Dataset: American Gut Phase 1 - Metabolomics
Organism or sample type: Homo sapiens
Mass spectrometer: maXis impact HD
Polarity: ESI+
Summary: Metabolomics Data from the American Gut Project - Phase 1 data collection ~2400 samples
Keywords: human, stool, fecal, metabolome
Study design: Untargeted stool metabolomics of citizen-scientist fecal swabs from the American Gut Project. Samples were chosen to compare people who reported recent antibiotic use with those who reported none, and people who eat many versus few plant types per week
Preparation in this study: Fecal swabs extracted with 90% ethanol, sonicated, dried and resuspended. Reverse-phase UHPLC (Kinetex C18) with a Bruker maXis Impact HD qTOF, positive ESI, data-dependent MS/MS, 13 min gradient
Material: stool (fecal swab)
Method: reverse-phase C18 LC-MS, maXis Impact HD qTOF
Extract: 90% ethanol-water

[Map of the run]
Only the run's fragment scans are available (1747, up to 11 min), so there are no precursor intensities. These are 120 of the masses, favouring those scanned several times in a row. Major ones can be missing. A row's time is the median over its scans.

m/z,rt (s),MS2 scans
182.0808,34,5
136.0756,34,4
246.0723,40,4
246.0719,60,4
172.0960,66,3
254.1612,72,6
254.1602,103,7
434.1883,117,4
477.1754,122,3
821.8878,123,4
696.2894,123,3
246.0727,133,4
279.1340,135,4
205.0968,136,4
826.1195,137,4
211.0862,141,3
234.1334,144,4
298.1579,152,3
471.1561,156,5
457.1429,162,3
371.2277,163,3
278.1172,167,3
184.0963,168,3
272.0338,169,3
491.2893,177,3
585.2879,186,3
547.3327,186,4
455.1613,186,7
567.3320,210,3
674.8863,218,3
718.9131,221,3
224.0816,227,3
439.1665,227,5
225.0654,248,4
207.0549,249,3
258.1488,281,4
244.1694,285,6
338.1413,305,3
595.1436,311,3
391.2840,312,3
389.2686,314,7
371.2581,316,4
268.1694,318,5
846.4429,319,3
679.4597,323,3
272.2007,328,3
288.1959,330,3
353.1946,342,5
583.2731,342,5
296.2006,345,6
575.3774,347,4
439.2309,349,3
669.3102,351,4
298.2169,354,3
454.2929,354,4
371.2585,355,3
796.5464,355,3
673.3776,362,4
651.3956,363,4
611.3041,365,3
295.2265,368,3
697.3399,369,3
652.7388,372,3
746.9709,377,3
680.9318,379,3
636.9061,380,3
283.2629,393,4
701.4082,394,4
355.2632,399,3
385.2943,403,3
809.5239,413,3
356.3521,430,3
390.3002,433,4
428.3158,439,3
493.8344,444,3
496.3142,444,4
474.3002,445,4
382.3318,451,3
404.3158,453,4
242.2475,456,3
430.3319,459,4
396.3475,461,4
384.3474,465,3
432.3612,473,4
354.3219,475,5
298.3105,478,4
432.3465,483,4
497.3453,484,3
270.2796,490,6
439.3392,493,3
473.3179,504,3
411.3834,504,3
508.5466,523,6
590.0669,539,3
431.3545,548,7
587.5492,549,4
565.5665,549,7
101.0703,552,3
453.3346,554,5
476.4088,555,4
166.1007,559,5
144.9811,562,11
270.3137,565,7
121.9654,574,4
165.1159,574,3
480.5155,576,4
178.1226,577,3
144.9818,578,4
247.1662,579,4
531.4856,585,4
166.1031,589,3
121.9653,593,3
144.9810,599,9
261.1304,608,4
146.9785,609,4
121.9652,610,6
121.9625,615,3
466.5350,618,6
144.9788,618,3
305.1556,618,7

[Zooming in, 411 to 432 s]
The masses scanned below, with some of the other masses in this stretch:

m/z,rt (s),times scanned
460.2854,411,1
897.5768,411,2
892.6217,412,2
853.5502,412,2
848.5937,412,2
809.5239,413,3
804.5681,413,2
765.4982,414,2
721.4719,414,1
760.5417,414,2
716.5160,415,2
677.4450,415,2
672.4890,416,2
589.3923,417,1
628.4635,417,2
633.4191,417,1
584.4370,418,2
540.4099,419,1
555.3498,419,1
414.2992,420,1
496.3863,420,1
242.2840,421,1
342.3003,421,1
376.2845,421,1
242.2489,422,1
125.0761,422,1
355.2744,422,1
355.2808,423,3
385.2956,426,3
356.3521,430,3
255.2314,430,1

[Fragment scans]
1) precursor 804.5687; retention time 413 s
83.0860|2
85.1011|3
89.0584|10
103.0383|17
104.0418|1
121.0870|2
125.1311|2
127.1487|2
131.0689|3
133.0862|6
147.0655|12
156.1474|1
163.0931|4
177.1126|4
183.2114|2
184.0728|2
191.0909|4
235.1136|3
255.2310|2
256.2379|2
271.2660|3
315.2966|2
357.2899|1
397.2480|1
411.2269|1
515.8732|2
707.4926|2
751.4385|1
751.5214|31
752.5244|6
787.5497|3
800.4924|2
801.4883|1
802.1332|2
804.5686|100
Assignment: Likely CCCCCCCCCCCCCOCCOCCOCCOCCOCCOCCOCCOCCOCCOCCOCCOCCOCC(=O)O or a close isomer (C39H78O15, [M+NH4]+). (p = 0.70).
Fragment ions: 804.5686 precursor | 751.5214 C39H75O13+ (2 H2O + NH3 lost) | 707.4926 C37H71O12+ | 255.2310 C16H31O2+ | 191.0909 C8H15O5+ | 147.0655 C6H11O4+ | 131.0689 C6H11O3+ | 127.1487 C9H19+ | 125.1311 C9H17+ | 103.0383 C4H7O3+ | 85.1011 C6H13+ | 83.0860 C6H11+

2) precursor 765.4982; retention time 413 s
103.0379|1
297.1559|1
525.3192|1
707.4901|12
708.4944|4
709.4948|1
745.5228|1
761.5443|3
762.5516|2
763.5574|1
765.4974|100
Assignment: Likely formula C37H74O14 ([M+Na]+, ion C37H74NaO14+). Another ion of the same compound would help confirm this. (p = 0.90).
Fragment ions: 765.4974 precursor | 103.0379 C4H7O3+

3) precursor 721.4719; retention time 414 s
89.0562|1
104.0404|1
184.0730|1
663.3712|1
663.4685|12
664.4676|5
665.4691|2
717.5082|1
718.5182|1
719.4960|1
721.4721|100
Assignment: Likely CCCCCCCCCCCCCOCCOCCOCCOCCOCCOCCOCCOCCOCCOCCOCC(=O)O or a close isomer (C35H70O13, [M+Na]+). (p = 0.71).
Fragment ions: 721.4721 precursor | 663.4685 C35H67O11+

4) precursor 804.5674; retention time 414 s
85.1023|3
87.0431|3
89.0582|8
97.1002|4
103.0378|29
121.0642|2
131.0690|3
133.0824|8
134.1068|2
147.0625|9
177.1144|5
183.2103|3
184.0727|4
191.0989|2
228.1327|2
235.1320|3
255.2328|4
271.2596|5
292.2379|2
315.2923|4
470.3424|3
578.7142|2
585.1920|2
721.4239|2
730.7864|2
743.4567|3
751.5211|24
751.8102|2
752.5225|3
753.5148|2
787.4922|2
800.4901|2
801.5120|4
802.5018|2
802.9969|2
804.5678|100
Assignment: Tentatively CCCCCCCCCCCCCOCCOCCOCCOCCOCCOCCOCCOCCOCCOCCOCCOCCOCC(=O)O or a related isomer (C39H78O15, [M+NH4]+). (p = 0.69).
Fragment ions: 804.5678 precursor | 751.5211 C39H75O13+ (2 H2O + NH3 lost) | 315.2923 C22H37N+• | 235.1320 C14H19O3+ | 183.2103 C13H27+ | 131.0690 C6H11O3+ | 121.0642 C8H9O+ | 103.0378 C4H7O3+ | 97.1002 C7H13+ | 87.0431 C4H7O2+

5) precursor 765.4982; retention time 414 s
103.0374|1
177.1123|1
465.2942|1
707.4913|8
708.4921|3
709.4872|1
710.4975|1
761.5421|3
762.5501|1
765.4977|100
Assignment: Composition C37H74NaO14+; not identified further. Another ion of the same compound would help confirm this.

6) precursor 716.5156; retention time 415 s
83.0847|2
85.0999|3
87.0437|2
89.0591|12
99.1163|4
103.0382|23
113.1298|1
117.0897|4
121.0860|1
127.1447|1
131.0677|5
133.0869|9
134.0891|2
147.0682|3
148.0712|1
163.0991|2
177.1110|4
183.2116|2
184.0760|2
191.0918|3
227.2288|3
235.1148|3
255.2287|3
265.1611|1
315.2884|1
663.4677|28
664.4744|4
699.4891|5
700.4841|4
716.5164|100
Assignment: Appears at about the same time as scan 3, and together they fit one molecule, C35H70O13, as [M+Na]+ there and [M+NH4]+ here. The ion is then C35H74NO13+.
Structure candidates for C35H70O13 [M+NH4]+, most likely first: CCCCCCCCCCCCCOCCOCCOCCOCCOCCOCCOCCOCCOCCOCCOCC(=O)O 49% | none of these 51%
Fragment ions: 716.5164 precursor | 700.4841 C34H70NO13+ (CH4 lost) | 699.4891 C35H71O13+ (NH3 lost) | 663.4677 C35H67O11+ (2 H2O + NH3 lost) | 315.2884 C19H39O3+ | 191.0918 C8H15O5+ | 184.0760 C12H10NO+ | 121.0860 C5H13O3+ | 117.0897 C6H13O2+ | 103.0382 C4H7O3+ | 99.1163 C7H15+ | 89.0591 C4H9O2+ | 87.0437 C4H7O2+ | 83.0847 C6H11+

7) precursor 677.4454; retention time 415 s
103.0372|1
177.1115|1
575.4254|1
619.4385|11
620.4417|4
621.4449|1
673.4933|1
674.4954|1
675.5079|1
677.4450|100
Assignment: Tentatively CCCCCCCCCCCCCOCCOCCOCCOCCOCCOCCOCCOCCOCCOCC(=O)O or a related isomer (C33H66O12, [M+Na]+). Another ion of the same compound would help confirm this. (p = 0.58)

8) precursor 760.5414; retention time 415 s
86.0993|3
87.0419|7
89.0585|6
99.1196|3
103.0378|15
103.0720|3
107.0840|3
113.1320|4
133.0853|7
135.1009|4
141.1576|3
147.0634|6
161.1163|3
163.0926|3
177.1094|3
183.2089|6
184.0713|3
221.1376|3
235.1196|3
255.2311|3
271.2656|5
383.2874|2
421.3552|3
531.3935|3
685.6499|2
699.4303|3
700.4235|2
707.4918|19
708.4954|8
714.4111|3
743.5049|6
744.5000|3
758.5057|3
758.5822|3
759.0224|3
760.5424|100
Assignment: Elutes with scan 2, and the two masses fit one molecule, C37H74O14, as [M+Na]+ there and [M+NH4]+ here. That would make the ion C37H78NO14+.

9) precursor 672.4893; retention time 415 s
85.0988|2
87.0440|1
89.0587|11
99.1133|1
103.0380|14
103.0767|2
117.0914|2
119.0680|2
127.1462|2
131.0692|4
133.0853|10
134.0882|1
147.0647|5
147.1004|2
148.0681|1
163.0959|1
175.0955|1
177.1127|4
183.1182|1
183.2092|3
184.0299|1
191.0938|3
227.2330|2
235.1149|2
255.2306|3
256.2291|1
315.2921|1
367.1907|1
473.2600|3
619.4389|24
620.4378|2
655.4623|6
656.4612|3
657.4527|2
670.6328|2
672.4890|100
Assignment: Appears at about the same time as scan 7, and together they fit one molecule, C33H66O12, as [M+Na]+ there and [M+NH4]+ here. Tentatively CCCCCCCCCCCCCOCCOCCOCCOCCOCCOCCOCCOCCOCCOCC(=O)O or a related isomer (C33H66O12, [M+NH4]+). (p = 0.63).
Fragment ions: 672.4890 precursor | 655.4623 C33H67O12+ (NH3 lost) | 620.4378 C32H62NO10+ | 619.4389 C33H63O10+ (2 H2O + NH3 lost) | 473.2600 C20H41O12+ | 255.2306 C16H31O2+ | 191.0938 C11H13NO2+• | 183.2092 C13H27+ | 175.0955 C8H15O4+ | 163.0959 C7H15O4+ | 147.1004 C7H15O3+ | 147.0647 C6H11O4+ | 131.0692 C6H11O3+ | 117.0914 C6H13O2+ | 103.0380 C4H7O3+ | 89.0587 C4H9O2+ | 87.0440 C4H7O2+

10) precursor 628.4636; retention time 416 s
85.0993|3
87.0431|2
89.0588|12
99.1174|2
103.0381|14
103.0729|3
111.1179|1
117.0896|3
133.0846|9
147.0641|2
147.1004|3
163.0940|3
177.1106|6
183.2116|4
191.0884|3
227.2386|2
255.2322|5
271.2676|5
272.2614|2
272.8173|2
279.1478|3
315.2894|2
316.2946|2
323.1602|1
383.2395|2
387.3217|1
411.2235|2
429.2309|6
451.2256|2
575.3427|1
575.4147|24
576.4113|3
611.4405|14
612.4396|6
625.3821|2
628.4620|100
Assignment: Tentatively CCCCCCCCCCCCCOCCOCCOCCOCCOCCOCCOCCOCCOCC(=O)O or a related isomer (C31H62O11, [M+NH4]+). (p = 0.62).
Fragment ions: 628.4620 precursor | 576.4113 C30H58NO9+ | 575.4147 C31H59O9+ (2 H2O + NH3 lost) | 429.2309 C18H37O11+ | 315.2894 C19H39O3+ | 255.2322 C16H31O2+ | 147.1004 C7H15O3+ | 147.0641 C6H11O4+ | 103.0381 C4H7O3+ | 99.1174 C7H15+ | 89.0588 C4H9O2+ | 87.0431 C4H7O2+

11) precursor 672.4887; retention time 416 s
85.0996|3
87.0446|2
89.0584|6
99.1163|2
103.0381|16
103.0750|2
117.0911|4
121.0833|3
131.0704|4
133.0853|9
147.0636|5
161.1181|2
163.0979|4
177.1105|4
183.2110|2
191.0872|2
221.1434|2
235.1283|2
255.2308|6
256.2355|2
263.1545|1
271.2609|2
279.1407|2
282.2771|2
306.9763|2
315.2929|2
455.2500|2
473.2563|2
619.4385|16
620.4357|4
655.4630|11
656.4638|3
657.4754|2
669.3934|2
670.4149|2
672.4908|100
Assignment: Comes out with scan 7, and together they fit one molecule, C33H66O12, as [M+Na]+ there and [M+NH4]+ here. So this ion is probably C33H70NO12+.
Fragment ions: 672.4908 precursor | 655.4630 C33H67O12+ (NH3 lost) | 620.4357 C32H62NO10+ | 619.4385 C33H63O10+ (2 H2O + NH3 lost) | 473.2563 C20H41O12+ | 315.2929 C22H37N+• | 282.2771 C18H36NO+ | 271.2609 C17H35O2+ | 255.2308 C16H31O2+ | 183.2110 C13H27+ | 163.0979 C10H13NO+• | 131.0704 C6H11O3+ | 117.0911 C6H13O2+ | 103.0750 C5H11O2+ | 103.0381 C4H7O3+ | 99.1163 C7H15+ | 89.0584 C4H9O2+ | 87.0446 C4H7O2+

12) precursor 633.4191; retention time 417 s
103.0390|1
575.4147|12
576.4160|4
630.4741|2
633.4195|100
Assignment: Appears at about the same time as scan 10, and together they fit one molecule, C31H62O11, as [M+NH4]+ there and [M+Na]+ here. Likely CCCCCCCCCCCCCOCCOCCOCCOCCOCCOCCOCCOCCOCC(=O)O or a close isomer (C31H62O11, [M+Na]+). (p = 0.79).
Fragment ions: 633.4195 precursor | 103.0390 C4H7O3+

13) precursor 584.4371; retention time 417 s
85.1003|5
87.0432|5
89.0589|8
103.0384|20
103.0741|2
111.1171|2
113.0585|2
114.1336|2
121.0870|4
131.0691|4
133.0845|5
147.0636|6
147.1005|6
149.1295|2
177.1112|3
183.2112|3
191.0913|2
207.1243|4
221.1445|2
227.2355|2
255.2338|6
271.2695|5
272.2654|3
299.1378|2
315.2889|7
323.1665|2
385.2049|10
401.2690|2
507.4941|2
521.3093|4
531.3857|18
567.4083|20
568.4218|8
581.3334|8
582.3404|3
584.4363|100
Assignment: Likely formula C29H58O10 ([M+NH4]+, ion C29H62NO10+). (p = 0.89).
Structure candidates for C29H58O10 [M+NH4]+, most likely first: CCCCCCCCCCCCCOCCOCCOCCOCCOCCOCCOCCOCC(=O)O 46% | none of these 54%
Fragment ions: 584.4363 precursor | 567.4083 C29H59O10+ (NH3 lost) | 531.3857 C29H55O8+ (2 H2O + NH3 lost) | 385.2049 C16H33O10+ | 315.2889 C19H39O3+ | 227.2355 C15H31O+ | 207.1243 C12H17NO2+• | 191.0913 C8H15O5+ | 183.2112 C13H27+ | 147.1005 C7H15O3+ | 131.0691 C6H11O3+ | 113.0585 C6H9O2+ | 111.1171 C8H15+ | 103.0741 C5H11O2+ | 103.0384 C4H7O3+ | 89.0589 C4H9O2+ | 87.0432 C4H7O2+ | 85.1003 C6H13+

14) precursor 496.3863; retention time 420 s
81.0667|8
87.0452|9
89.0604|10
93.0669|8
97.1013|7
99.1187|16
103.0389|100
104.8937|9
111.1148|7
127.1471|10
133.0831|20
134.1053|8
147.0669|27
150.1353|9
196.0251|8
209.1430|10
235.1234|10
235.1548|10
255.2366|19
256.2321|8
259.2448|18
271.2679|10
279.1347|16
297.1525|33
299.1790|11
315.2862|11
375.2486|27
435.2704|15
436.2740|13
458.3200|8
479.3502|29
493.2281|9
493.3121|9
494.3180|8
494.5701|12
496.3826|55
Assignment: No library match. No formula scored well. Fragments with one fitting formula: 127.1471 C9H19+, 103.0389 C4H7O3+, 97.1013 C7H13+, 89.0604 C4H9O2+.

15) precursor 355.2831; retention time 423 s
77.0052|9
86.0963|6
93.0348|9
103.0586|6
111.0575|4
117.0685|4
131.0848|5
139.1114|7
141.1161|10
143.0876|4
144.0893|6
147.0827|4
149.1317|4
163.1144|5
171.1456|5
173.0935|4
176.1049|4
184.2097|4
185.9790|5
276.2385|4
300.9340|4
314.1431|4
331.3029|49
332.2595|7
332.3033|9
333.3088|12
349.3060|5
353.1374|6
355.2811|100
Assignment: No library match. No formula scored well. Fragments with one fitting formula: 149.1317 C11H17+, 131.0848 C10H11+, 86.0963 C5H12N+.

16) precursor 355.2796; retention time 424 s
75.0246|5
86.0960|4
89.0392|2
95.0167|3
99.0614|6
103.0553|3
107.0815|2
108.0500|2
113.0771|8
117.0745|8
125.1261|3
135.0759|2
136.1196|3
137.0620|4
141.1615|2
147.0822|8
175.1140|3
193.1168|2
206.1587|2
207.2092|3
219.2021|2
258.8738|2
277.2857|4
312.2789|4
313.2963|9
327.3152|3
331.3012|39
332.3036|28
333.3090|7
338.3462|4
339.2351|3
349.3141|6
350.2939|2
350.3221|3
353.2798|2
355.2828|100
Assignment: Ion formula probably C19H40NaO4+. Another ion of the same compound would help confirm this.

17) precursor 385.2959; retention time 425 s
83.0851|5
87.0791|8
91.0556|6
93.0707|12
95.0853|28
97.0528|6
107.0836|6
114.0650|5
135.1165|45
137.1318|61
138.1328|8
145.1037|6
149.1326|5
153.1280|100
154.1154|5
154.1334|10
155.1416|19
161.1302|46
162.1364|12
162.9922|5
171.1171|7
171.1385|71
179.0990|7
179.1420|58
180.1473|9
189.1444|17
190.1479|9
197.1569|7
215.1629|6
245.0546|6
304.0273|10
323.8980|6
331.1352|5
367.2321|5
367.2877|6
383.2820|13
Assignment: Ion formula probably C22H41O5+. A better scan would help confirm this. (p = 0.82).
Fragment ions: 215.1629 C12H23O3+ | 179.1420 C12H19O+ | 171.1385 C10H19O2+ | 171.1171 C13H15+ | 155.1416 C10H19O+ | 149.1326 C11H17+ | 137.1318 C10H17+ | 135.1165 C10H15+ | 95.0853 C7H11+ | 83.0851 C6H11+

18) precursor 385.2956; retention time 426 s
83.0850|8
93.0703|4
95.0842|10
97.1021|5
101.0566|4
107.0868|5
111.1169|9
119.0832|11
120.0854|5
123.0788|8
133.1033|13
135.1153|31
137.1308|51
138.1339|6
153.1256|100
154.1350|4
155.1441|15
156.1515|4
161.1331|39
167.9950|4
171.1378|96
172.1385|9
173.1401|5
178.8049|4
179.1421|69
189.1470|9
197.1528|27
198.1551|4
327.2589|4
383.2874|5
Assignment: Ion formula probably C22H41O5+. A better scan would help confirm this.

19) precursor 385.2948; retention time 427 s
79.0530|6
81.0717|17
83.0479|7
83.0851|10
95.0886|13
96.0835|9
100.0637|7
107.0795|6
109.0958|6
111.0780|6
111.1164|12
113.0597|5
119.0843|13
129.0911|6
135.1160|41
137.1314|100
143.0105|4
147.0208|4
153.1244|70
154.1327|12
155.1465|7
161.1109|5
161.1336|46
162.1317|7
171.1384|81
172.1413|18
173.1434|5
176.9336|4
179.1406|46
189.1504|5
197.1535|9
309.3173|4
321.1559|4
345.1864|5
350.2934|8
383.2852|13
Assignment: Ion formula probably C22H41O5+. A better scan would help confirm this. (p = 0.81).
Fragment ions: 197.1535 C12H21O2+ | 171.1384 C10H19O2+ | 137.1314 C10H17+ | 135.1160 C10H15+ | 129.0911 C7H13O2+ | 119.0843 C9H11+ | 113.0597 C6H9O2+ | 111.1164 C8H15+ | 83.0851 C6H11+ | 83.0479 C5H7O+

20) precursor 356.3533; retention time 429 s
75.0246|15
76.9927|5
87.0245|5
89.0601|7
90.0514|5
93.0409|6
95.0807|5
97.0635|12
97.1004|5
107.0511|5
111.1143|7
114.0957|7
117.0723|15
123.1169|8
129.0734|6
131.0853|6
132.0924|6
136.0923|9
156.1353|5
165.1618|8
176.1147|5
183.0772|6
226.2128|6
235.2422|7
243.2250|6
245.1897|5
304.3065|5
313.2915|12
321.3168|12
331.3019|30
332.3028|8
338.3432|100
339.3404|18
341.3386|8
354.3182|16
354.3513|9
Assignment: Ion formula probably C22H46NO2+.

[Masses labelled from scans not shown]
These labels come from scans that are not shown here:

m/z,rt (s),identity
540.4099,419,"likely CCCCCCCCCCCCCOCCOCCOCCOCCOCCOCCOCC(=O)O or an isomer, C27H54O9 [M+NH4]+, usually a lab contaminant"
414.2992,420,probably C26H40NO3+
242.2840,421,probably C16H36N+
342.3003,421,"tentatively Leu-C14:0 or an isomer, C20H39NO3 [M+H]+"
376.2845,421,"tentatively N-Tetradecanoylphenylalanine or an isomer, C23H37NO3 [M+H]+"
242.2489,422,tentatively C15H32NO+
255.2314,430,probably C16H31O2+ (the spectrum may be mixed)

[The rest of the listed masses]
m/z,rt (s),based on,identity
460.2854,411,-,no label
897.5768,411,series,"probably an ethoxylated polymer, in a series 44.026 Da apart in neutral mass"
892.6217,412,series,"probably an ethoxylated polymer, in a series 44.026 Da apart in neutral mass"
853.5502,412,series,"probably an ethoxylated polymer, in a series 44.026 Da apart in neutral mass"
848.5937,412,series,"probably an ethoxylated polymer, in a series 44.026 Da apart in neutral mass"
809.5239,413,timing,"probably [M+Na]+ of the molecule that gives 804.5681 (C39H78O15), usually a lab contaminant"
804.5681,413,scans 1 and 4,"likely CCCCCCCCCCCCCOCCOCCOCCOCCOCCOCCOCCOCCOCCOCCOCCOCCOCC(=O)O or an isomer, C39H78O15 [M+NH4]+, usually a lab contaminant"
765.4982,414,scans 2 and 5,"probably C37H74O14 [M+Na]+, in a PEG-type series, so probably a contaminant"
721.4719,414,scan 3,"likely CCCCCCCCCCCCCOCCOCCOCCOCCOCCOCCOCCOCCOCCOCCOCC(=O)O or an isomer, C35H70O13 [M+Na]+, usually a lab contaminant"
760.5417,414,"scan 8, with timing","probably [M+NH4]+ of the molecule that gives 765.4982 (C37H74O14), in a PEG-type series, so probably a contaminant"
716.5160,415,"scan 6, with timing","probably [M+NH4]+ of the molecule that gives 721.4719 (C35H70O13), usually a lab contaminant"
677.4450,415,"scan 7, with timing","probably [M+Na]+ of the molecule that gives 672.4890 (C33H66O12), usually a lab contaminant"
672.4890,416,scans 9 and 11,"tentatively CCCCCCCCCCCCCOCCOCCOCCOCCOCCOCCOCCOCCOCCOCC(=O)O or an isomer, C33H66O12 [M+NH4]+, usually a lab contaminant"
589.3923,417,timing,"probably [M+Na]+ of the molecule that gives 584.4370 (C29H58O10), in a PEG-type series, so probably a contaminant"
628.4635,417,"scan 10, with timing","probably [M+NH4]+ of the molecule that gives 633.4191 (C31H62O11), usually a lab contaminant"
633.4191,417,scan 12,"likely CCCCCCCCCCCCCOCCOCCOCCOCCOCCOCCOCCOCCOCC(=O)O or an isomer, C31H62O11 [M+Na]+, usually a lab contaminant"
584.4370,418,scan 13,"probably C29H58O10 [M+NH4]+, in a PEG-type series, so probably a contaminant"
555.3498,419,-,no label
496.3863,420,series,"probably an ethoxylated polymer, in a series 44.026 Da apart in neutral mass"
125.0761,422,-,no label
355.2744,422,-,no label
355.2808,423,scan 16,tentatively C19H40NaO4+
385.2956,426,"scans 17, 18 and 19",tentatively C22H41O5+
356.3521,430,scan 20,tentatively C22H46NO2+

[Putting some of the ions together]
- At 413 s, 2 masses probably come from one molecule, likely CCCCCCCCCCCCCOCCOCCOCCOCCOCCOCCOCCOCCOCCOCCOCCOCCOCC(=O)O or an isomer (C39H78O15), usually a lab contaminant: 804.5681 [M+NH4]+ and 809.5239 [M+Na]+.
- At 414 s, 2 masses probably come from one molecule, C37H74O14, in a PEG-type series, so probably a contaminant: 765.4982 [M+Na]+ and 760.5417 [M+NH4]+.
- At 414 s, 2 masses probably come from one molecule, likely CCCCCCCCCCCCCOCCOCCOCCOCCOCCOCCOCCOCCOCCOCCOCC(=O)O or an isomer (C35H70O13), usually a lab contaminant: 721.4719 [M+Na]+ and 716.5160 [M+NH4]+.
- At 416 s, 2 masses probably come from one molecule, tentatively CCCCCCCCCCCCCOCCOCCOCCOCCOCCOCCOCCOCCOCCOCC(=O)O or an isomer (C33H66O12), usually a lab contaminant: 672.4890 [M+NH4]+ and 677.4450 [M+Na]+.
- At 417 s, 2 masses probably come from one molecule, likely CCCCCCCCCCCCCOCCOCCOCCOCCOCCOCCOCCOCCOCC(=O)O or an isomer (C31H62O11), usually a lab contaminant: 633.4191 [M+Na]+ and 628.4635 [M+NH4]+.
- At 418 s, 2 masses probably come from one molecule, C29H58O10, in a PEG-type series, so probably a contaminant: 584.4370 [M+NH4]+ and 589.3923 [M+Na]+.